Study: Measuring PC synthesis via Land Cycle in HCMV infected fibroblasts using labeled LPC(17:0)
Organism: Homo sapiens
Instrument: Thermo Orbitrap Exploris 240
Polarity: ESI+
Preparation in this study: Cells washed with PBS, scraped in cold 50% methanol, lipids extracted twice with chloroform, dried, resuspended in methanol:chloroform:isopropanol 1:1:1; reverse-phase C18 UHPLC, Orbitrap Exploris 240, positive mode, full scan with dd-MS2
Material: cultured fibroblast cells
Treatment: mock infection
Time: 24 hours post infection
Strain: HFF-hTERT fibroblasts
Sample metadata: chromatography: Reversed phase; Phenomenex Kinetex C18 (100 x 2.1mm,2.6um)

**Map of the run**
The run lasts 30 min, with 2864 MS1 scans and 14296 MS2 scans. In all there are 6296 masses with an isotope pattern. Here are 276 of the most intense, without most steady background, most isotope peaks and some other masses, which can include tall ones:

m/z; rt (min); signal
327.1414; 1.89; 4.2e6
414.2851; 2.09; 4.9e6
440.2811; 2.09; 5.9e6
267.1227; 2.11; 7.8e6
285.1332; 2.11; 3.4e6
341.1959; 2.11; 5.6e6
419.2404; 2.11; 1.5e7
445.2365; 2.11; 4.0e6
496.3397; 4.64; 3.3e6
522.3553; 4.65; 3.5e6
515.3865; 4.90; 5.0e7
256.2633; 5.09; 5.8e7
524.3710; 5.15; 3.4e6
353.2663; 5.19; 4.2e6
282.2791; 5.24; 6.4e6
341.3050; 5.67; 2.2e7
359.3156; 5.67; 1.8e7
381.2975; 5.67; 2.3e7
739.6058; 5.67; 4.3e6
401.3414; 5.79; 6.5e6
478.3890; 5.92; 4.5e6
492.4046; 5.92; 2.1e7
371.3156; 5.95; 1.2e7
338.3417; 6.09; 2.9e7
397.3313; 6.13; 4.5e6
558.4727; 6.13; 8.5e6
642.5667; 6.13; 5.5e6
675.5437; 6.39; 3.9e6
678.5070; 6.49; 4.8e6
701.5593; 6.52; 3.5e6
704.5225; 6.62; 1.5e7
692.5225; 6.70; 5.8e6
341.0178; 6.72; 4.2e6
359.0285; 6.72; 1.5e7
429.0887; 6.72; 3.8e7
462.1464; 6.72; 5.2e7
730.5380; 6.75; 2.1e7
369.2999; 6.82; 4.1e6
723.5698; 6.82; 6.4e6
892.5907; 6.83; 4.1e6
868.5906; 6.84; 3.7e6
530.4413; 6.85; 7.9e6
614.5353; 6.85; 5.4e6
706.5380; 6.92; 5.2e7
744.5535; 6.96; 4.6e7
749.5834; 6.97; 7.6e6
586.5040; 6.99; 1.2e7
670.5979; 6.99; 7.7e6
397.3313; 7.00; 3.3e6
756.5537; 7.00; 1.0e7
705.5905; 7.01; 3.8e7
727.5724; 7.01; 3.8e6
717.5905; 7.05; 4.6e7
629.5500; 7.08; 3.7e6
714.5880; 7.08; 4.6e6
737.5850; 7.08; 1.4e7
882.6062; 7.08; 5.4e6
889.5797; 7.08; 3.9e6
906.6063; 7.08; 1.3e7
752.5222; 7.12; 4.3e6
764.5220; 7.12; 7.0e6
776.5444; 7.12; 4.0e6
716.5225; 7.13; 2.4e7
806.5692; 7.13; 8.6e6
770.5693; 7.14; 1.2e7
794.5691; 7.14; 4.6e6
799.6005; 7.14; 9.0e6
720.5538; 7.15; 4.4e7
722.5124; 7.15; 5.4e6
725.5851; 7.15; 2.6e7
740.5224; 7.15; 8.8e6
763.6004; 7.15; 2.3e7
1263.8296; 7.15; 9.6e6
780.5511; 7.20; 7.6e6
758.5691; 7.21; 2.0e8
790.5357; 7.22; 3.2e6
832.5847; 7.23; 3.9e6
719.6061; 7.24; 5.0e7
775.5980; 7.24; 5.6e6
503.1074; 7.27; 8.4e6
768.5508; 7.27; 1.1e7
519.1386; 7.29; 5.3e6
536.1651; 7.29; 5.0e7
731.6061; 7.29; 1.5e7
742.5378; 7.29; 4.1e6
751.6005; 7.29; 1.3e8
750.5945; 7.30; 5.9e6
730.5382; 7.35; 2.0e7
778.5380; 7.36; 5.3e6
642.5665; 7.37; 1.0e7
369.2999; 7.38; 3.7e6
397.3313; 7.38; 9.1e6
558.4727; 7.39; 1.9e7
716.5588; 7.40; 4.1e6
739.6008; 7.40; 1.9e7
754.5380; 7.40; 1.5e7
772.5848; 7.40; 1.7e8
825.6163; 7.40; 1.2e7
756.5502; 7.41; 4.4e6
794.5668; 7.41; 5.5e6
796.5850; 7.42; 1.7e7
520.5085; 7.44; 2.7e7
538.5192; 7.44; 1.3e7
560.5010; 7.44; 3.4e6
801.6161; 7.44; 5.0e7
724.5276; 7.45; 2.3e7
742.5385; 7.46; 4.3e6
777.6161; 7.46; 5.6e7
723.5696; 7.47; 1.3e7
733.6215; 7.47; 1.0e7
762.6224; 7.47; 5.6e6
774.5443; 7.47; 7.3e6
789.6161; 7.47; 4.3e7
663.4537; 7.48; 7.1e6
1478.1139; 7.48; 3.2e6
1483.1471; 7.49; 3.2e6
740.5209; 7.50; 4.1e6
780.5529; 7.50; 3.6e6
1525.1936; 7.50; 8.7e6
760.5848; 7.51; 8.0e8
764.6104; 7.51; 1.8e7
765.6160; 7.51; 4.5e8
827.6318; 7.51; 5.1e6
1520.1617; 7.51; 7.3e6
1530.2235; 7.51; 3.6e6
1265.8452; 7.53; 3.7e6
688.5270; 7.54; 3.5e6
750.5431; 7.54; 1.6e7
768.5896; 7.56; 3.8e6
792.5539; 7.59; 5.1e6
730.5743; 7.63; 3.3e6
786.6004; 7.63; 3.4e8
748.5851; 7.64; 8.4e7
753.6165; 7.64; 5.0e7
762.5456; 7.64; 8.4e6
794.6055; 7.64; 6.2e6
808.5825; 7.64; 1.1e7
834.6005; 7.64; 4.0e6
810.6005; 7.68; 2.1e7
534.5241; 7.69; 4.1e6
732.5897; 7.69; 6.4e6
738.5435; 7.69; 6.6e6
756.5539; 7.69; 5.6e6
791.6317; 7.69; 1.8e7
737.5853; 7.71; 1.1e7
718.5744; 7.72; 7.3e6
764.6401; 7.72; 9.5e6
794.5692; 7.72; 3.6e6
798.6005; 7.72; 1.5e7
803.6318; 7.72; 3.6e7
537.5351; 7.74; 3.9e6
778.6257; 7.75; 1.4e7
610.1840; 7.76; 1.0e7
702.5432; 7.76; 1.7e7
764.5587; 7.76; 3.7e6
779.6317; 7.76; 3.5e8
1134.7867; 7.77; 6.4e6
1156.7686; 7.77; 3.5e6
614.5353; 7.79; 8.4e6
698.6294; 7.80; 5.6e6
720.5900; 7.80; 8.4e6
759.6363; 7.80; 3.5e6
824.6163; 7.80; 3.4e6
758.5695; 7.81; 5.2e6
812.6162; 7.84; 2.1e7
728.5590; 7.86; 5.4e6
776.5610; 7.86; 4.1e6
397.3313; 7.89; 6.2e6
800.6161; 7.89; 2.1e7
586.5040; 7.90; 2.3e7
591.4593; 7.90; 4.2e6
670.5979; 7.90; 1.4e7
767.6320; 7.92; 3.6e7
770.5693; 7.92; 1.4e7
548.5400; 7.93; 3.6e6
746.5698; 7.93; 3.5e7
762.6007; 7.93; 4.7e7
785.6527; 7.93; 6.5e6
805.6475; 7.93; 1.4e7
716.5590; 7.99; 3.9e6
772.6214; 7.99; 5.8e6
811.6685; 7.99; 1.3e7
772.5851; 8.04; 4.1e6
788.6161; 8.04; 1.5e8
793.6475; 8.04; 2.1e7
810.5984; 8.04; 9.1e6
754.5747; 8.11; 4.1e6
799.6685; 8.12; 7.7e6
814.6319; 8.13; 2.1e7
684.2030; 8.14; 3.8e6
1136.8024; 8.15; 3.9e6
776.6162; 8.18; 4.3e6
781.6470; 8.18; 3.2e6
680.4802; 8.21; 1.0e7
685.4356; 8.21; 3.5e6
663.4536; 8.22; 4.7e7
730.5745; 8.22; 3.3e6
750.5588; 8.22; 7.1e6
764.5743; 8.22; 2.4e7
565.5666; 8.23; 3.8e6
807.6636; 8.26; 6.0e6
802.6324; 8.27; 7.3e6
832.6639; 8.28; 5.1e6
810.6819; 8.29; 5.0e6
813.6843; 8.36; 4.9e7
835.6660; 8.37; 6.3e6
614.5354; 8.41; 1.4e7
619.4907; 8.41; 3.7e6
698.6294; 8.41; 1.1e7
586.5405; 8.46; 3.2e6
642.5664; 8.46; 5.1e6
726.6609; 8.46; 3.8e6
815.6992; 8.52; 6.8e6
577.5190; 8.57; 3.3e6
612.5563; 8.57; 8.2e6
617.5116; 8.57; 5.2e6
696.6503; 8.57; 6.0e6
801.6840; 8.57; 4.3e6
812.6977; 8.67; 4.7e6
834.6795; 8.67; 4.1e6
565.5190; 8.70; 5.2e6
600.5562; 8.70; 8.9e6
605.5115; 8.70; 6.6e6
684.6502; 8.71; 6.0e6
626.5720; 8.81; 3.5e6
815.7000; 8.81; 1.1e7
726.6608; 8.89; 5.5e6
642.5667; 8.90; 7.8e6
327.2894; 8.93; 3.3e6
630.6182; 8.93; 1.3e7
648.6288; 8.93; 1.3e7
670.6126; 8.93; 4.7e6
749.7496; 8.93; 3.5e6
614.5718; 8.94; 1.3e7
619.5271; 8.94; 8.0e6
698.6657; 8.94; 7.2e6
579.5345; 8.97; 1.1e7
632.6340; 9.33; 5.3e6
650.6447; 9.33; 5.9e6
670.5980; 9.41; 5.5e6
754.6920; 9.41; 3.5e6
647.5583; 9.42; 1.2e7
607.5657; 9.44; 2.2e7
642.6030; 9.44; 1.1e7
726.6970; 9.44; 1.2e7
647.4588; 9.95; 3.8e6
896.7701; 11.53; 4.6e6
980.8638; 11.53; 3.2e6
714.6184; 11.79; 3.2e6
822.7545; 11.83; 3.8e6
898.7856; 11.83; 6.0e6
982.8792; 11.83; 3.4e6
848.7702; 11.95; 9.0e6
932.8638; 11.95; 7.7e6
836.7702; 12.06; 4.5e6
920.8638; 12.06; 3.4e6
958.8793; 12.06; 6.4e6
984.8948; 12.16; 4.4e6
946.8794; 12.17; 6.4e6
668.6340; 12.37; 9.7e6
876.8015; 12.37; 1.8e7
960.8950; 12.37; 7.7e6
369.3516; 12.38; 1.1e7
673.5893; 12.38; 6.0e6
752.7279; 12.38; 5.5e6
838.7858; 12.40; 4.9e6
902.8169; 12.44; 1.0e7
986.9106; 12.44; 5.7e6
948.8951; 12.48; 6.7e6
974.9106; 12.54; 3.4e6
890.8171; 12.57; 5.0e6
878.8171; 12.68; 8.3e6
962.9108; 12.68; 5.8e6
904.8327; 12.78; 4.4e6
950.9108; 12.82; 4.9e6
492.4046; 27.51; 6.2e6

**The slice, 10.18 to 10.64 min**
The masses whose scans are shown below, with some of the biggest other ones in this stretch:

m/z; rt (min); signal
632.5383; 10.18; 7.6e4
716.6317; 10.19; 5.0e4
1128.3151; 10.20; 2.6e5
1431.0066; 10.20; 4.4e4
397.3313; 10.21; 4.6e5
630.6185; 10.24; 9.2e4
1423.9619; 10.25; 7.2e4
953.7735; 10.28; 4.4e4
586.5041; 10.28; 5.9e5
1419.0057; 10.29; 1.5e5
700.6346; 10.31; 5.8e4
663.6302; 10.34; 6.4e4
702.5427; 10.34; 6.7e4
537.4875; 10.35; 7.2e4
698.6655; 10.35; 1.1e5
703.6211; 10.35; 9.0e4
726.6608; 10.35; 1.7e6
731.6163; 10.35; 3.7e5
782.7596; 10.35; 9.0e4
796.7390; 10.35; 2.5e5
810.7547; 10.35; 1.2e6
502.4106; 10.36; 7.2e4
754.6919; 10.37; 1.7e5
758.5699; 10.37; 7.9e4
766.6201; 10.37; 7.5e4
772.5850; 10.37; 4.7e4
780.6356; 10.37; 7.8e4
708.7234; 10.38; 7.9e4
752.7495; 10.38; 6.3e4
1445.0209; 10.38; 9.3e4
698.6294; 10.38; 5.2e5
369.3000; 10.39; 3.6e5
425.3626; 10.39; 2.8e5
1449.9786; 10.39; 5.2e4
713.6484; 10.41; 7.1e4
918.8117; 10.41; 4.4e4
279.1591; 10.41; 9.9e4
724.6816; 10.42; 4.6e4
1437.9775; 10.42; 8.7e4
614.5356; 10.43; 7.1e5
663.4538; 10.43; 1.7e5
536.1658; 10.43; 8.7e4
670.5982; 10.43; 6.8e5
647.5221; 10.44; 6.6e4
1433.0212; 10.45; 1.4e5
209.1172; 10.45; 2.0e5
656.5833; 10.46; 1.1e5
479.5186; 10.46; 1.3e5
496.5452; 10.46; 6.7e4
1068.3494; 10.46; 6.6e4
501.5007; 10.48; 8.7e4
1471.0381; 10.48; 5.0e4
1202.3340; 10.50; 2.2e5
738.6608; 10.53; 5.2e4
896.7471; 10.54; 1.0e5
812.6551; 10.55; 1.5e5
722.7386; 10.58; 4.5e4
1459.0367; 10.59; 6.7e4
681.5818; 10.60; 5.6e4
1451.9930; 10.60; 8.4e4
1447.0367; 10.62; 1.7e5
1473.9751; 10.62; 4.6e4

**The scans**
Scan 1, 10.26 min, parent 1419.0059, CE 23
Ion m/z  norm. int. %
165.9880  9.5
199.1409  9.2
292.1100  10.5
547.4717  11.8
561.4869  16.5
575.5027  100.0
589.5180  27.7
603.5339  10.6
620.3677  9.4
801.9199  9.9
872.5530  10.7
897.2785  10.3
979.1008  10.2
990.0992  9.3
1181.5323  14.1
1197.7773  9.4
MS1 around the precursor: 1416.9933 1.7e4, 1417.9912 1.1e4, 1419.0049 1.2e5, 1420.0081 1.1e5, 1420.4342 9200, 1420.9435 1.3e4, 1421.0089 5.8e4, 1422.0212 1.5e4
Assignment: Best ion formula, uncertain: C77H146NO17P2+. Some main peaks are unassigned, so the spectrum may be mixed.

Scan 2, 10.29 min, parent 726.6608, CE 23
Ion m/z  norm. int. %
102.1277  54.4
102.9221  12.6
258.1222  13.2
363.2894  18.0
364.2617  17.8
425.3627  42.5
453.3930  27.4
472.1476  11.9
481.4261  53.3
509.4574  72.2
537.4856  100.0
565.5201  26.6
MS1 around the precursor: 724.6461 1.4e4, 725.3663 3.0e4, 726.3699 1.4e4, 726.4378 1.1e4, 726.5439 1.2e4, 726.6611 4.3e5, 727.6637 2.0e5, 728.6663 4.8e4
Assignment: The ion is C44H88NO6+. (p = 0.99). Class: Glycerolipids.
Annotated peaks:
- 565.5201 C36H69O4+ (C8H19NO2 lost)
- 509.4574 C32H61O4+
- 481.4261 C30H57O4+
- 453.3930 C28H53O4+
- 425.3627 C26H49O4+
- 364.2617 C22H36O4+•
- 363.2894 C23H39O3+

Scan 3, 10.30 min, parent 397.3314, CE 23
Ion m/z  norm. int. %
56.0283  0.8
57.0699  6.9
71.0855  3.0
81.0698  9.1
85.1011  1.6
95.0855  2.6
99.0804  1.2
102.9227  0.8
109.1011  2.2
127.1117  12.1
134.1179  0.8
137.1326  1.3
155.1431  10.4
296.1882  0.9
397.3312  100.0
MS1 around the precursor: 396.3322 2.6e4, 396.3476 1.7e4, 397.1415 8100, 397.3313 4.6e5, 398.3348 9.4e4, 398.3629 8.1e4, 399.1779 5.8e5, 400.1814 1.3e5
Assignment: The ion is C24H45O4+. (p = 0.99). Class: Fatty Acyls. May be an in-source fragment.
Annotated peaks:
- 397.3312 C24H45O4+ precursor
- 155.1431 C10H19O+
- 137.1326 C10H17+
- 127.1117 C8H15O+
- 109.1011 C8H13+
- 99.0804 C6H11O+
- 95.0855 C7H11+
- 85.1011 C6H13+
- 81.0698 C6H9+
- 71.0855 C5H11+
- 57.0699 C4H9+

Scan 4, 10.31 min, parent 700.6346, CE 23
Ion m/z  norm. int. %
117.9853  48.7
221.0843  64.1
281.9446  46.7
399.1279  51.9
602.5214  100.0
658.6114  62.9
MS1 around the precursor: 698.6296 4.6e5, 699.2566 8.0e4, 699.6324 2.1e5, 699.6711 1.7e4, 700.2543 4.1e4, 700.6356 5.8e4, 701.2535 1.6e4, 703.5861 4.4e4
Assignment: Best ion formula, uncertain: C42H84NO6+. What was isolated is the M+2 isotope of that ion.

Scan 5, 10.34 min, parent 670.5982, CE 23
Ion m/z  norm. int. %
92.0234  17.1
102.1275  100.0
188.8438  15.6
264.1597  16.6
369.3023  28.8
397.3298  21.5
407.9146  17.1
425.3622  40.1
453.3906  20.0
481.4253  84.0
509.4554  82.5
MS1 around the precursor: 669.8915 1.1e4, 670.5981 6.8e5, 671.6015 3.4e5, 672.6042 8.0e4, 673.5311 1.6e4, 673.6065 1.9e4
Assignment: The ion is C40H80NO6+. (p = 0.99). Class: Glycerolipids.
Annotated peaks:
- 509.4554 C32H61O4+ (C8H19NO2 lost)
- 481.4253 C30H57O4+ (C10H23NO2 lost)
- 425.3622 C26H49O4+
- 264.1597 C15H22NO3+

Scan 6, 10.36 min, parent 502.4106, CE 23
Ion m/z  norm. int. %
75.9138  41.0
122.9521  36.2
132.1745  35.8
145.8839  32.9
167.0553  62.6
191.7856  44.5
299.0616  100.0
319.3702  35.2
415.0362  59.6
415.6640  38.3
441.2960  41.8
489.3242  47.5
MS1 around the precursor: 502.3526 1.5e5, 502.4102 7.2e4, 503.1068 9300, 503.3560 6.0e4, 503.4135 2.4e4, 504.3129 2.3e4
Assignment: Likely siloxane background ion. A better scan would help confirm this. (p = 0.93) The spectrum may be mixed.

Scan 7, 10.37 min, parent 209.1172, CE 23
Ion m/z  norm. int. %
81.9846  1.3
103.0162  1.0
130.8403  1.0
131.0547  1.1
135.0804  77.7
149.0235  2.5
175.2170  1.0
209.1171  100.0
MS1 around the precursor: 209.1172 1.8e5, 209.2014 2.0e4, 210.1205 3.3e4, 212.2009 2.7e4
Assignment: The ion is C12H17O3+. (p = 0.97).
Annotated peaks:
- 209.1171 C12H17O3+ precursor
- 135.0804 C9H11O+ (C3H6O2 lost)

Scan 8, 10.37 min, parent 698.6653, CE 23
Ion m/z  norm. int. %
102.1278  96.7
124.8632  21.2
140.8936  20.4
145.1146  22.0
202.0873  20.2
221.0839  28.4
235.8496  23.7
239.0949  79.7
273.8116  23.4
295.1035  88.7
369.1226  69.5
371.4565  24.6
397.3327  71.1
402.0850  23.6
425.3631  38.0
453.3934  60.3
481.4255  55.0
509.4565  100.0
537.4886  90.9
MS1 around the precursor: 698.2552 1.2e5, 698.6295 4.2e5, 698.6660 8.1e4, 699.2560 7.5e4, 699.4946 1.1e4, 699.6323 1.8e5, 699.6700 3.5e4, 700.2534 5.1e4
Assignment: Best ion formula, uncertain: C43H88NO5+. Some main peaks are unassigned, so the spectrum may be mixed. The spectrum may be mixed.

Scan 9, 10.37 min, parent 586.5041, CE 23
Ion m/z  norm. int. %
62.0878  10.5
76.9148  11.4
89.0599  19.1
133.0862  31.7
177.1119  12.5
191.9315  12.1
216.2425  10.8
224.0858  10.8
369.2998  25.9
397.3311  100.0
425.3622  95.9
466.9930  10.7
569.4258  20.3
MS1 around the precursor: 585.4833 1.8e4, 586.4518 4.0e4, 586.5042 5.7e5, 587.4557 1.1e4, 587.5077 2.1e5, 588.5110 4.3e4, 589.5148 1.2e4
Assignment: Best ion formula, uncertain: C34H68NO6+.
Annotated peaks:
- 425.3622 C26H49O4+ (C8H19NO2 lost)
- 397.3311 C24H45O4+ (C10H23NO2 lost)
- 369.2998 C22H41O4+

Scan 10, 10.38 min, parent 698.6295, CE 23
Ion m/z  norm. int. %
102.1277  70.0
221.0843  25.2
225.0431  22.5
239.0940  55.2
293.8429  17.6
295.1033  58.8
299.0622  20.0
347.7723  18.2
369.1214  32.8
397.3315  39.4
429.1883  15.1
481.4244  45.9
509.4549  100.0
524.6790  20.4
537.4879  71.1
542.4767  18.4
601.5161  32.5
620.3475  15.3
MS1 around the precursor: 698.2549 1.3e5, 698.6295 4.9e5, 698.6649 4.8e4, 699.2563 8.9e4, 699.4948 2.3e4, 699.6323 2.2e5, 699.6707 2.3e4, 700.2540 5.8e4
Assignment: The ion is C42H84NO6+. (p = 0.99).
Annotated peaks:
- 542.4767 C32H64NO5+ (C10H20O lost)
- 537.4879 C34H65O4+ (C8H19NO2 lost)
- 509.4549 C32H61O4+ (C10H23NO2 lost)
- 481.4244 C30H57O4+
- 397.3315 C24H45O4+

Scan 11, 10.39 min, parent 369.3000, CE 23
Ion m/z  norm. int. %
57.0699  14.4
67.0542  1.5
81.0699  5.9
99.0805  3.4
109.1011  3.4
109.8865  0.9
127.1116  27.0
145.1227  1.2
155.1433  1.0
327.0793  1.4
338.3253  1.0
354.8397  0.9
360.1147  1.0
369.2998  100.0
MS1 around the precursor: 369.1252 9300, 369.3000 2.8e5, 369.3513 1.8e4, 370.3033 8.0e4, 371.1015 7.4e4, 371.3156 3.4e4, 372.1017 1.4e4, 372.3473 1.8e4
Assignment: The ion is C22H41O4+. (p = 1.00).
Annotated peaks:
- 369.2998 C22H41O4+ precursor
- 145.1227 C8H17O2+
- 127.1116 C8H15O+
- 109.1011 C8H13+
- 99.0805 C6H11O+
- 81.0699 C6H9+
- 67.0542 C5H7+
- 57.0699 C4H9+

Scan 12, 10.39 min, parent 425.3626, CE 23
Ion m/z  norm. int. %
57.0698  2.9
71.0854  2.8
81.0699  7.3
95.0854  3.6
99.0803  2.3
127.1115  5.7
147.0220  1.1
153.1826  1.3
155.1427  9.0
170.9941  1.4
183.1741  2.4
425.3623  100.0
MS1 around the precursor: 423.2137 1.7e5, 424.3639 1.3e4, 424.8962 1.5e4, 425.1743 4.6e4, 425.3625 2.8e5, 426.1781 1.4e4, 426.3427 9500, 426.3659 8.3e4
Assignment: The ion is C26H49O4+. May be an in-source fragment. (p = 1.00).
Annotated peaks:
- 425.3623 C26H49O4+ precursor
- 183.1741 C12H23O+
- 155.1427 C10H19O+
- 127.1115 C8H15O+
- 99.0803 C6H11O+
- 95.0854 C7H11+
- 81.0699 C6H9+
- 71.0854 C5H11+
- 57.0698 C4H9+

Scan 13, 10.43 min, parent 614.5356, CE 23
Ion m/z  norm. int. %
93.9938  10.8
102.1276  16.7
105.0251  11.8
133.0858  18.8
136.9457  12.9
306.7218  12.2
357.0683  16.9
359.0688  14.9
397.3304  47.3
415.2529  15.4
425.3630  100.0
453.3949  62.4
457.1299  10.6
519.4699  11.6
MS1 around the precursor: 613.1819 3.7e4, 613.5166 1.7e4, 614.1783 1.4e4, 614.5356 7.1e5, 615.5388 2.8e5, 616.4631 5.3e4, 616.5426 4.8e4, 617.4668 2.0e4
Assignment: C36H72NO6+; most likely C36H68O6 as [M+NH4]+. No structure assigned. (p = 0.96). Class: Glycerolipids.
Annotated peaks:
- 453.3949 C28H53O4+ (C8H19NO2 lost)
- 425.3630 C26H49O4+ (C10H23NO2 lost)
- 397.3304 C24H45O4+

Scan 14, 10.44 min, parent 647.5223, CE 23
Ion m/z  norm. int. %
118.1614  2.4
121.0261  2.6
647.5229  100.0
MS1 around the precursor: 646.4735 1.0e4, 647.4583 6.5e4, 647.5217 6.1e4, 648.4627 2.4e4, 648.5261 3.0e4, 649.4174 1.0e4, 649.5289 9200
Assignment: Best ion formula, uncertain: C38H72NaO6+.
Annotated peaks:
- 647.5229 C38H72NaO6+ precursor
- 121.0261 C5H6NaO2+

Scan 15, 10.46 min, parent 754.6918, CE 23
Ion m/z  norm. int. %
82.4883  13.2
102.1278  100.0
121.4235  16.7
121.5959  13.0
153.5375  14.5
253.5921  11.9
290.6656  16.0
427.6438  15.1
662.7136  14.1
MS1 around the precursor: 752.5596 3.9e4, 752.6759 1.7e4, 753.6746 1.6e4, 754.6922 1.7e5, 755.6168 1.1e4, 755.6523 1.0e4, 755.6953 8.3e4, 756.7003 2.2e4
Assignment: Best ion formula, uncertain: C46H92NO6+. A better scan would help confirm this.

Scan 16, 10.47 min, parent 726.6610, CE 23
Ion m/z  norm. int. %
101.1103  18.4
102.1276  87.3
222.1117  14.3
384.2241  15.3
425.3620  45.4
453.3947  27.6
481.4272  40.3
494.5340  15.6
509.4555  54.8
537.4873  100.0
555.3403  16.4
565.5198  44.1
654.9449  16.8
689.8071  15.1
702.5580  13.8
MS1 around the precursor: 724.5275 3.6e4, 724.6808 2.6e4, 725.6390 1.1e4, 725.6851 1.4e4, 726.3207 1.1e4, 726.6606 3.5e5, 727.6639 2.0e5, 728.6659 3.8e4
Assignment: The ion is C44H88NO6+. (p = 0.99). Class: Glycerolipids.
Annotated peaks:
- 565.5198 C36H69O4+ (C8H19NO2 lost)
- 537.4873 C34H65O4+ (C10H23NO2 lost)
- 509.4555 C32H61O4+
- 453.3947 C28H53O4+
- 425.3620 C26H49O4+
- 222.1117 C12H16NO3+

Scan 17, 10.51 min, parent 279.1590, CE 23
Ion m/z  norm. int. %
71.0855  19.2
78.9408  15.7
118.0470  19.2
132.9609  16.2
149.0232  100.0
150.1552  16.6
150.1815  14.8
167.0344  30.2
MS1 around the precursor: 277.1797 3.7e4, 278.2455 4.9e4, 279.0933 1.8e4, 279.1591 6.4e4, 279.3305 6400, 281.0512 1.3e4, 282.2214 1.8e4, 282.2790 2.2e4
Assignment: C16H23O4+; most likely C16H22O4 as [M+H]+. No structure assigned. (p = 0.92). Class: Benzene and substituted derivatives. A better scan would help confirm this.
Annotated peaks:
- 167.0344 C8H7O4+ (C8H16 lost)
- 149.0232 C8H5O3+ (C8H18O lost)
- 71.0855 C5H11+
Chance of each structure for C16H22O4 [M+H]+:
- Dibutyl phthalate, CCCCOC(=O)c1ccccc1C(=O)OCCCC (0.27)
- Octyl hydrogen phthalate, CCCCCCCCOC(=O)c1ccccc1C(=O)O (0.05)
- Diisobutyl phthalate, CC(C)COC(=O)c1ccccc1C(=O)OCC(C)C (0.04)
- MEHP, CCCCC(CC)COC(=O)c1ccccc1C(=O)O (0.04)
- something else (0.60)

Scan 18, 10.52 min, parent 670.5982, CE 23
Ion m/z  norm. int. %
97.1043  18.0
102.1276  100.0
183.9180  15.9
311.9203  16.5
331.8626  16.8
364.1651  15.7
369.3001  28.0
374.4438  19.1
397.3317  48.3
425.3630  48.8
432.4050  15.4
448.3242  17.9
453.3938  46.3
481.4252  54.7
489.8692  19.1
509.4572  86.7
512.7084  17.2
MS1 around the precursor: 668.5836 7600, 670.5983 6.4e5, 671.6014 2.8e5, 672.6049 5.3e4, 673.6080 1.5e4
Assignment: The ion is C40H80NO6+. (p = 0.99). Class: Glycerolipids.
Annotated peaks:
- 509.4572 C32H61O4+ (C8H19NO2 lost)
- 481.4252 C30H57O4+ (C10H23NO2 lost)
- 453.3938 C28H53O4+
- 432.4050 C25H54NO4+
- 425.3630 C26H49O4+
- 397.3317 C24H45O4+
- 369.3001 C22H41O4+

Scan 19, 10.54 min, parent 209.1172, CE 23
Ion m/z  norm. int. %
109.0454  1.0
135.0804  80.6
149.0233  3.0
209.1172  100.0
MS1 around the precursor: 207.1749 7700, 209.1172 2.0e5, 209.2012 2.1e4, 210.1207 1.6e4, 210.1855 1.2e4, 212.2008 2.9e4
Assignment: The ion is C12H17O3+. (p = 0.98).
Annotated peaks:
- 209.1172 C12H17O3+ precursor
- 135.0804 C9H11O+ (C3H6O2 lost)

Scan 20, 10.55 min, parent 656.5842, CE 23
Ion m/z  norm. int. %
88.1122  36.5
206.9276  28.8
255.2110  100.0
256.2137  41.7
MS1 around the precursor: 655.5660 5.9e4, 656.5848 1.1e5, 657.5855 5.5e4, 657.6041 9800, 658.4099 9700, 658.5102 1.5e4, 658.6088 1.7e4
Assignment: Best ion formula, uncertain: C39H78NO6+. A better scan would help confirm this. (p = 0.83).
Annotated peaks:
- 255.2110 C19H27+

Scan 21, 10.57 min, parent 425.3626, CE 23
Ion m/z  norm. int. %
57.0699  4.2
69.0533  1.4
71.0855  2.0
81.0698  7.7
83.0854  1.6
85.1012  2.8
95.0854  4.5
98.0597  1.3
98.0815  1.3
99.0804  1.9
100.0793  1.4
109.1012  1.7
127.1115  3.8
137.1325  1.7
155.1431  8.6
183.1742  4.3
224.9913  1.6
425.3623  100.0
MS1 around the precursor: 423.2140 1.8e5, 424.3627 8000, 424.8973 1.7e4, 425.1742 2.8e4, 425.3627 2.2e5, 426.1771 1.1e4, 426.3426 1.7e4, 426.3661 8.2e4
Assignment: The ion is C26H49O4+. May be an in-source fragment. (p = 1.00).
Annotated peaks:
- 425.3623 C26H49O4+ precursor
- 183.1742 C12H23O+
- 155.1431 C10H19O+
- 137.1325 C10H17+
- 127.1115 C8H15O+
- 109.1012 C8H13+
- 99.0804 C6H11O+
- 95.0854 C7H11+
- 85.1012 C6H13+
- 83.0854 C6H11+
- 81.0698 C6H9+
- 71.0855 C5H11+
- 57.0699 C4H9+

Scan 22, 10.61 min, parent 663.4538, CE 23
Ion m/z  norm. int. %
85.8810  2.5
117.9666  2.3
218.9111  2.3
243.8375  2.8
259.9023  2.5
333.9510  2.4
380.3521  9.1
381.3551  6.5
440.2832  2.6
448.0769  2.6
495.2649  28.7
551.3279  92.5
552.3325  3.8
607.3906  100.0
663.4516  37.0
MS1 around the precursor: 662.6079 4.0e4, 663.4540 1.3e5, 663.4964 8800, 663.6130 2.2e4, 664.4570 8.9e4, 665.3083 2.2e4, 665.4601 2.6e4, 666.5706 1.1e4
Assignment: Likely Tris(2,4-di-tert-butylphenyl)phosphate, CC(C)(C)c1ccc(OP(=O)(Oc2ccc(C(C)(C)C)cc2C(C)(C)C)Oc2ccc(C(C)(C)C)cc2C(C)(C)C)c(C(C)(C)C)c1 (C42H63O4P, [M+H]+). (p = 0.78).
Annotated peaks:
- 663.4516 C42H64O4P+ precursor
- 607.3906 C38H56O4P+ (C4H8 lost)
- 551.3279 C34H48O4P+ (C8H16 lost)
- 495.2649 C30H40O4P+ (C12H24 lost)
Chance of each structure for C42H63O4P [M+H]+:
- Tris(2,4-di-tert-butylphenyl)phosphate, CC(C)(C)c1ccc(OP(=O)(Oc2ccc(C(C)(C)C)cc2C(C)(C)C)Oc2ccc(C(C)(C)C)cc2C(C)(C)C)c(C(C)(C)C)c1 (0.78)
- something else (0.22)

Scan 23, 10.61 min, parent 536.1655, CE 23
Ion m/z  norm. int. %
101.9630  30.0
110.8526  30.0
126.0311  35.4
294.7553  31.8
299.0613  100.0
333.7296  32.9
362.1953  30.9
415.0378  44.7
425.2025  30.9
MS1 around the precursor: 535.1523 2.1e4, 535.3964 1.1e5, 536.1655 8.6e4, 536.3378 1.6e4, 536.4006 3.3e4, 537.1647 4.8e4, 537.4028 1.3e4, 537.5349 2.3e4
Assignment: Likely siloxane background ion. A better scan would help confirm this. (p = 0.93)

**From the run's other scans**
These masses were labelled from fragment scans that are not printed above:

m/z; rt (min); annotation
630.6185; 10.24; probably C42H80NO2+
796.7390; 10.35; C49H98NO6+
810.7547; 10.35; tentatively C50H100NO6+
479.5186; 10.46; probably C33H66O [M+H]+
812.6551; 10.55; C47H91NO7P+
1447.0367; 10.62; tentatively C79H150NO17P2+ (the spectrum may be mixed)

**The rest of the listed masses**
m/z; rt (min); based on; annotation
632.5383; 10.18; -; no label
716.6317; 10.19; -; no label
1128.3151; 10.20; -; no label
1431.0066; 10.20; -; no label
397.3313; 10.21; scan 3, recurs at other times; C24H45O4+ (perhaps background, or a peak's tail)
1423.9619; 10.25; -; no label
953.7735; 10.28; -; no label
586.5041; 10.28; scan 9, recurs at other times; tentatively C34H68NO6+ (perhaps background, or a peak's tail)
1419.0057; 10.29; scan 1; tentatively C77H146NO17P2+ (the spectrum may be mixed)
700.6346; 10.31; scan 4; perhaps an isotope peak of C42H84NO6+
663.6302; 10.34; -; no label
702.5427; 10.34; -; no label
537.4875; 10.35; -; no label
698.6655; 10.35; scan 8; tentatively C43H88NO5+ (the spectrum may be mixed)
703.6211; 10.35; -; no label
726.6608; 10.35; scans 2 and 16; C44H88NO6+
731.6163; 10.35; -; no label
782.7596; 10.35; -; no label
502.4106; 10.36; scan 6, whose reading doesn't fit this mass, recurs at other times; no label (perhaps background, or a peak's tail)
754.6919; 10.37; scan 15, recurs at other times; tentatively C46H92NO6+ (perhaps background, or a peak's tail)
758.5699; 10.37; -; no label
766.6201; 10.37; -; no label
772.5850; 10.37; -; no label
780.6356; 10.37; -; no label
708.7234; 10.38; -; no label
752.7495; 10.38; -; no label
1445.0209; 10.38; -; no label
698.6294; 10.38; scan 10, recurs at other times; C42H84NO6+ (perhaps background, or a peak's tail)
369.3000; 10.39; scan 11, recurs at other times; C22H41O4+ (perhaps background, or a peak's tail)
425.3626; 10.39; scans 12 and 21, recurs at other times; C26H49O4+ (perhaps background, or a peak's tail)
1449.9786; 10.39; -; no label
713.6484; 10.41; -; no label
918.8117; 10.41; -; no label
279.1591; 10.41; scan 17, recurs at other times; probably C16H22O4 [M+H]+ (perhaps background, or a peak's tail)
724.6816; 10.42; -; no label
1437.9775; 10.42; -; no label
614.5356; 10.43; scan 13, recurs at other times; probably C36H68O6 [M+NH4]+ (perhaps background, or a peak's tail)
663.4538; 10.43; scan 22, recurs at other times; likely Tris(2,4-di-tert-butylphenyl)phosphate, C42H63O4P [M+H]+, usually a lab contaminant (perhaps background, or a peak's tail)
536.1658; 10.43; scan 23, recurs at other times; probably a siloxane background ion (perhaps background, or a peak's tail)
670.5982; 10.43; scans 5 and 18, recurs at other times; C40H80NO6+ (perhaps background, or a peak's tail)
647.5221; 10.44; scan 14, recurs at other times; tentatively C38H72NaO6+ (perhaps background, or a peak's tail)
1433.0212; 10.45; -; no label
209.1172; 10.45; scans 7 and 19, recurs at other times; C12H17O3+ (perhaps background, or a peak's tail)
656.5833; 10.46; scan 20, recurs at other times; tentatively C39H78NO6+ (perhaps background, or a peak's tail)
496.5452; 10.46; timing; probably [M+NH4]+ of the molecule that gives 479.5186 (C33H66O)
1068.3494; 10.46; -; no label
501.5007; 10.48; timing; probably [M+Na]+ of the molecule that gives 479.5186 (C33H66O)
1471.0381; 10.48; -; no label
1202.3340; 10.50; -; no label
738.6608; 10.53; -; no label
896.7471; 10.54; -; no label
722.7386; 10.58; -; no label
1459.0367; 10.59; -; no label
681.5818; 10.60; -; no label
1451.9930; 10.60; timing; probably [M+Na]+ of the molecule that gives 1447.0367 (tentatively C79H146O17P2)
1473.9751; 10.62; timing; probably [M+2Na-H]+ of the molecule that gives 1447.0367 (tentatively C79H146O17P2)

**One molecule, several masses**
- At 10.46 min, 3 masses probably come from one molecule, C33H66O: 479.5186 [M+H]+, 501.5007 [M+Na]+ and 496.5452 [M+NH4]+.
- At 10.62 min, 3 masses probably come from one molecule, C79H146O17P2: 1447.0367 [M+NH4]+, 1451.9930 [M+Na]+ and 1473.9751 [M+2Na-H]+.